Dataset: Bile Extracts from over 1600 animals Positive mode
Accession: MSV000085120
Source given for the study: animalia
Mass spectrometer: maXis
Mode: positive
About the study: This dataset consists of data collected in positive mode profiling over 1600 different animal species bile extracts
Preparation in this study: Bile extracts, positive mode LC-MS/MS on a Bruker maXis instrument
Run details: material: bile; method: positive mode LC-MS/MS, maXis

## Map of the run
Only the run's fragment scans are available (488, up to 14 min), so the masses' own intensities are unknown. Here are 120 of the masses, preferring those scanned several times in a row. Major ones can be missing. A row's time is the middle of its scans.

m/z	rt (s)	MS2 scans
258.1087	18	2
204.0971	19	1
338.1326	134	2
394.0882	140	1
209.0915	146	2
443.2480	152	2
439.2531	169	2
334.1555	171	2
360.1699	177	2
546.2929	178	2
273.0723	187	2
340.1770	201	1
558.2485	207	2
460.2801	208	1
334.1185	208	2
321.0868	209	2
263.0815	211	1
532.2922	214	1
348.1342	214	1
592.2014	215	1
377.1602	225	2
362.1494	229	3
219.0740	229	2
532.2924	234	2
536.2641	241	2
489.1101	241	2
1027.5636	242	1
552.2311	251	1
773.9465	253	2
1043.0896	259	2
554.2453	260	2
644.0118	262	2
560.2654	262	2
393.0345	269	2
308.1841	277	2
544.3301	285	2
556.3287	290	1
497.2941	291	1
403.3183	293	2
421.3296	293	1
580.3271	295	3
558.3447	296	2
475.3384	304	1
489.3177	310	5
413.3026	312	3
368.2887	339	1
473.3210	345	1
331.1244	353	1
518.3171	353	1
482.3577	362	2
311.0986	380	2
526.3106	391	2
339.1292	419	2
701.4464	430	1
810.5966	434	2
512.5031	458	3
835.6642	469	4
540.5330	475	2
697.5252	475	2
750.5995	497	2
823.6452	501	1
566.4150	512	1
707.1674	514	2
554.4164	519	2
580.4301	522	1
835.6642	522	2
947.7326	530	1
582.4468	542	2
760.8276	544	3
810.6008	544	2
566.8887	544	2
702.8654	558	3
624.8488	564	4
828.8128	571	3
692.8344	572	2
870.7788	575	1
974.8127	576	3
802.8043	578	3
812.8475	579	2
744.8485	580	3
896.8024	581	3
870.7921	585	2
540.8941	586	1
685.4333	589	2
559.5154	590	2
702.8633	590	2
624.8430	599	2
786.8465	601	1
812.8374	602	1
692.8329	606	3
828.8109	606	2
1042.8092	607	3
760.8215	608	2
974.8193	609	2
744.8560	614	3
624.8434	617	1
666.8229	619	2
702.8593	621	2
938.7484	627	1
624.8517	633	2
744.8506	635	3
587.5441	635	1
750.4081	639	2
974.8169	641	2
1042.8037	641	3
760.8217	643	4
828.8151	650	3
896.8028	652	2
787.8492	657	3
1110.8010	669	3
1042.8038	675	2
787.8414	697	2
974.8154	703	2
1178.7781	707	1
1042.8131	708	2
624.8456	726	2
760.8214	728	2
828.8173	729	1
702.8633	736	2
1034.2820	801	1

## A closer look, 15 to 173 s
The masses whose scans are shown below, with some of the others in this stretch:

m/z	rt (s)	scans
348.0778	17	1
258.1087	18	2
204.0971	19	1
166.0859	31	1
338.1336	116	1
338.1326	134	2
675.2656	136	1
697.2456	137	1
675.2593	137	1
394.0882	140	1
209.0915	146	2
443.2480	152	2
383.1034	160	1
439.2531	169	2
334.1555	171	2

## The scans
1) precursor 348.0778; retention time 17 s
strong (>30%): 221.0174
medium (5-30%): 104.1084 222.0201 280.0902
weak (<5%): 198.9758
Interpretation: Tentative formulas, best first: C10H24NO6P2S+, score 0.17.

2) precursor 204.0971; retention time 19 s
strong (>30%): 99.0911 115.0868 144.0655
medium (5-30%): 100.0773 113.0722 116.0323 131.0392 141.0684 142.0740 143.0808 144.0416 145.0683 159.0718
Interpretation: Ion formula probably C7H14N3O4+. Estimated probability 0.56.
Annotated peaks:
- 99.0911 C5H11N2+
- 113.0722 C5H9N2O+ loss of C2H5NO3
- 115.0868 C5H11N2O+ loss of C2H3NO3
- 143.0808 C6H11N2O2+ loss of CH3NO2
- 144.0655 C6H10NO3+ loss of CH4N2O

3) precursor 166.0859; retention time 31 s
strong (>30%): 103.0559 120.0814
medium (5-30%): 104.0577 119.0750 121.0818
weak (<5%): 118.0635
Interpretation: Ion formula C9H12NO2+; adduct and structure open. This scan alone may not settle the call. Some main peaks are unassigned, so the spectrum may be mixed.

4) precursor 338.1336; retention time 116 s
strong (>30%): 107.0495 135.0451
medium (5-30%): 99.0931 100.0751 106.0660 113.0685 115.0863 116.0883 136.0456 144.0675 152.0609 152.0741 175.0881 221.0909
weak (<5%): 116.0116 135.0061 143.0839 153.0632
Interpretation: C15H20N3O6+; most likely C15H19N3O6 as [M+H]+. No structure assigned. Estimated probability 0.81.
Annotated peaks:
- 100.0751 C5H10NO+
- 106.0660 C7H8N+
- 107.0495 C7H7O+
- 115.0863 C5H11N2O+
- 135.0451 C8H7O2+
- 143.0839 C11H11+
- 221.0909 C11H13N2O3+

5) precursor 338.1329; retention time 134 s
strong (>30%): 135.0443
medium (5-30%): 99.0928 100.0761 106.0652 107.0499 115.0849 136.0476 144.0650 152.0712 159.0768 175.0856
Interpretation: C15H20N3O6+; most likely C15H19N3O6 as [M+H]+. No structure assigned. Estimated probability 0.83.
Annotated peaks:
- 99.0928 C5H11N2+
- 100.0761 C5H10NO+
- 106.0652 C7H8N+
- 107.0499 C7H7O+
- 135.0443 C8H7O2+
- 144.0650 C6H10NO3+
- 152.0712 C8H10NO2+
- 159.0768 C6H11N2O3+
- 175.0856 C10H11N2O+

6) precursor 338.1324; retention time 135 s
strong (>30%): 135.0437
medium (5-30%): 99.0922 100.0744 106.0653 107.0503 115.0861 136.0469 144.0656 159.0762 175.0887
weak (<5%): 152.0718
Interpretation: C15H20N3O6+; most likely C15H19N3O6 as [M+H]+. No structure assigned. Estimated probability 0.82. Likely class: Carboxylic acids and derivatives.
Annotated peaks:
- 99.0922 C5H11N2+
- 100.0744 C5H10NO+
- 106.0653 C7H8N+
- 107.0503 C7H7O+
- 115.0861 C5H11N2O+
- 135.0437 C8H7O2+
- 144.0656 C6H10NO3+
- 152.0718 C8H10NO2+
- 159.0762 C6H11N2O3+

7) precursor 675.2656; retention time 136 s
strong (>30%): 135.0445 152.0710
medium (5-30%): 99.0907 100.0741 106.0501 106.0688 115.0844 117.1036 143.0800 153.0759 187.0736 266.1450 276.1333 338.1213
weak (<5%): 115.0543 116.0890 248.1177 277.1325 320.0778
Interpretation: Fragments with one fitting formula: 106.0501 C3H8NO3+, 99.0907 C5H11N2+.

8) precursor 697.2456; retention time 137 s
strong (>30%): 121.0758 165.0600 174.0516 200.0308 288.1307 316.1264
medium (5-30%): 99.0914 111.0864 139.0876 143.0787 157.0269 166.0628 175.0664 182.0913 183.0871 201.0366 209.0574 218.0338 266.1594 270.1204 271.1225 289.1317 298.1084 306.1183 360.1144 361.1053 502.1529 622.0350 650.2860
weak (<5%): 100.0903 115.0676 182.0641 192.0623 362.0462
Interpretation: Fragments with one fitting formula: 139.0876 C7H11N2O+, 99.0914 C5H11N2+.

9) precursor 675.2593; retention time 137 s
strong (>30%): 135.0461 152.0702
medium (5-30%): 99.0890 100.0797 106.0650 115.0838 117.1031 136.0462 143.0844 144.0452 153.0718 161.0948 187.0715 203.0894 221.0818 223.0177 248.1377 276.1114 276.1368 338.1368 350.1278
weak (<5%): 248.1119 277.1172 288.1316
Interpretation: Elutes with scan 5, and the two masses fit one molecule, C15H19N3O6, as [M+H]+ there and [2M+H]+ here. From this scan alone: Fragments with one fitting formula: 117.1031 C5H13N2O+, 106.0650 C7H8N+.

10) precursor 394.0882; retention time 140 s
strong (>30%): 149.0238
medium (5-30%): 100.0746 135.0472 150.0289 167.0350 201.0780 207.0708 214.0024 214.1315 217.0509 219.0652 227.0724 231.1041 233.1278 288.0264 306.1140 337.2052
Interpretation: Tentative formulas, best first: C17H20N3O4S2+, score 0.48.

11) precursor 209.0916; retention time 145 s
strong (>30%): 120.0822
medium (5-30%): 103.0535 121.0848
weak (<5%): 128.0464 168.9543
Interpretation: Ion formula probably C10H13N2O3+. This spectrum alone may not be enough to confirm it.

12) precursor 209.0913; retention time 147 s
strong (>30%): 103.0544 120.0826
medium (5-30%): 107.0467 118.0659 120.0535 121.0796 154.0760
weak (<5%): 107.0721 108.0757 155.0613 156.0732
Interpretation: Ion formula probably C10H13N2O3+. This spectrum alone may not be enough to confirm it. Some main peaks are unassigned, so the spectrum may be mixed.

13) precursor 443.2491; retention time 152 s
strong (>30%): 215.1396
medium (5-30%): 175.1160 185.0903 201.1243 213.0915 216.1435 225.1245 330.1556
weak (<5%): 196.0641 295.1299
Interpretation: Ion formula probably C20H35N4O7+. Estimated probability 0.54.
Annotated peaks:
- 185.0903 C8H13N2O3+
- 201.1243 C9H17N2O3+
- 213.0915 C14H13O2+
- 215.1396 C10H19N2O3+
- 225.1245 C11H17N2O3+
- 330.1556 C15H24NO7+

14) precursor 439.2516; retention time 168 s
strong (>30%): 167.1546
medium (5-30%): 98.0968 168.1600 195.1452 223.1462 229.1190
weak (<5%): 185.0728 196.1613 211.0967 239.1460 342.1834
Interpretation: Fragments with one fitting formula: 167.1546 C10H19N2+, 98.0968 C6H12N+.

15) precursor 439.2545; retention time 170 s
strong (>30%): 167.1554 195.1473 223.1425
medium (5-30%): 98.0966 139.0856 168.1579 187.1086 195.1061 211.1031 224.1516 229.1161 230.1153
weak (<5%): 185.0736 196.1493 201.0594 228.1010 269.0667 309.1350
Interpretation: Fragments with one fitting formula: 167.1554 C10H19N2+, 98.0966 C6H12N+.

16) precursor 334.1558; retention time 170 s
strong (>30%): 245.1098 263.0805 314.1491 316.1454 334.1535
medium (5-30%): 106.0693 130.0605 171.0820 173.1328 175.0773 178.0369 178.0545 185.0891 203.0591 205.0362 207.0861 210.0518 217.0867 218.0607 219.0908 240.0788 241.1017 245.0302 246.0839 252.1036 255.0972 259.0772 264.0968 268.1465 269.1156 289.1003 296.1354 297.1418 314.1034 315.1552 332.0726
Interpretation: Ion formula probably C17H21FN3O3+. Estimated probability 0.66.
Structure candidates for C17H20FN3O3 [M+H]+, most likely first:
- Pefloxacin, CCn1cc(C(=O)O)c(=O)c2cc(F)c(N3CCN(C)CC3)cc21 (26%)
- something else (74%)
Annotated peaks:
- 130.0605 C4H8N3O2+
- 171.0820 C9H12FO2+
- 175.0773 C8H12FO3+
- 217.0867 C13H13O3+
- 218.0607 C12H9FNO2+
- 240.0788 C10H11FN3O3+ loss of C7H10
- 241.1017 C16H14FO+ loss of CH7N3O2
- 245.1098 C14H14FN2O+ loss of C3H7NO2
- 259.0772 C15H12FO3+ loss of C2H9N3
- 263.0805 C13H12FN2O3+ loss of C4H9N
- 289.1003 C15H14FN2O3+ loss of C2H7N
- 314.1491 C17H20N3O3+ loss of HF
- 316.1454 C17H19FN3O2+ loss of H2O
- 334.1535 C17H21FN3O3+ (precursor)

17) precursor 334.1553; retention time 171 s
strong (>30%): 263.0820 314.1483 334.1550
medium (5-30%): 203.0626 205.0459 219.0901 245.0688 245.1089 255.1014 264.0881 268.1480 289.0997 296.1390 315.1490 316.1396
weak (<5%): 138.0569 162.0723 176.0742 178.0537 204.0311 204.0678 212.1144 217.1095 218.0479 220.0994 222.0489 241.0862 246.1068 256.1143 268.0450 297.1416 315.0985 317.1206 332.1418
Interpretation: C17H21FN3O3+; most likely C17H20FN3O3 as [M+H]+. No structure assigned. Estimated probability 0.95.
Structure candidates for C17H20FN3O3 [M+H]+, most likely first:
- CCNCCNc1cc2c(cc1F)c(=O)c(C(=O)O)cn2C1CC1 (50%)
- Cc1c(F)c(NCC(C)N)cc2c1c(=O)c(C(=O)O)cn2C1CC1 (3%)
- something else (47%)
Annotated peaks:
- 138.0569 C4H9FNO3+
- 162.0723 C10H9FN+
- 203.0626 C11H8FN2O+
- 219.0901 C15H11N2+
- 241.0862 C15H13O3+ loss of C2H8FN3
- 255.1014 C16H15O3+ loss of CH6FN3
- 256.1143 C16H15FNO+ loss of CH6N2O2
- 263.0820 C13H12FN2O3+ loss of C4H9N
- 289.0997 C15H14FN2O3+ loss of C2H7N
- 314.1483 C17H20N3O3+ loss of HF
- 334.1550 C17H21FN3O3+ (precursor)

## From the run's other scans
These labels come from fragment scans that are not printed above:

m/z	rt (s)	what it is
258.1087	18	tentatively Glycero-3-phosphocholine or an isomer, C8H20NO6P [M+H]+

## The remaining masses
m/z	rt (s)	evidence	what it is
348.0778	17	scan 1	unknown
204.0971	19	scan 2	tentatively C7H14N3O4+
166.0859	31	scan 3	probably C9H12NO2+ (the spectrum may be mixed)
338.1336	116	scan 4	probably C15H19N3O6 [M+H]+
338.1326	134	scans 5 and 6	probably C15H19N3O6 [M+H]+
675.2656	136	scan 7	unknown
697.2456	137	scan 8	unknown
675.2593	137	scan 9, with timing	probably [2M+H]+ of the molecule that gives 338.1326 (C15H19N3O6)
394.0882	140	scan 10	unknown
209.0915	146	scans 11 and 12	tentatively C10H13N2O3+
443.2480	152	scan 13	tentatively C20H35N4O7+
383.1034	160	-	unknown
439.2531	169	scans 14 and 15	unknown
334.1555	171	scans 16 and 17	probably C17H20FN3O3 [M+H]+

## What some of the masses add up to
- At 134 s, 2 masses probably come from one molecule, C15H19N3O6: 338.1326 [M+H]+ and 675.2593 [2M+H]+.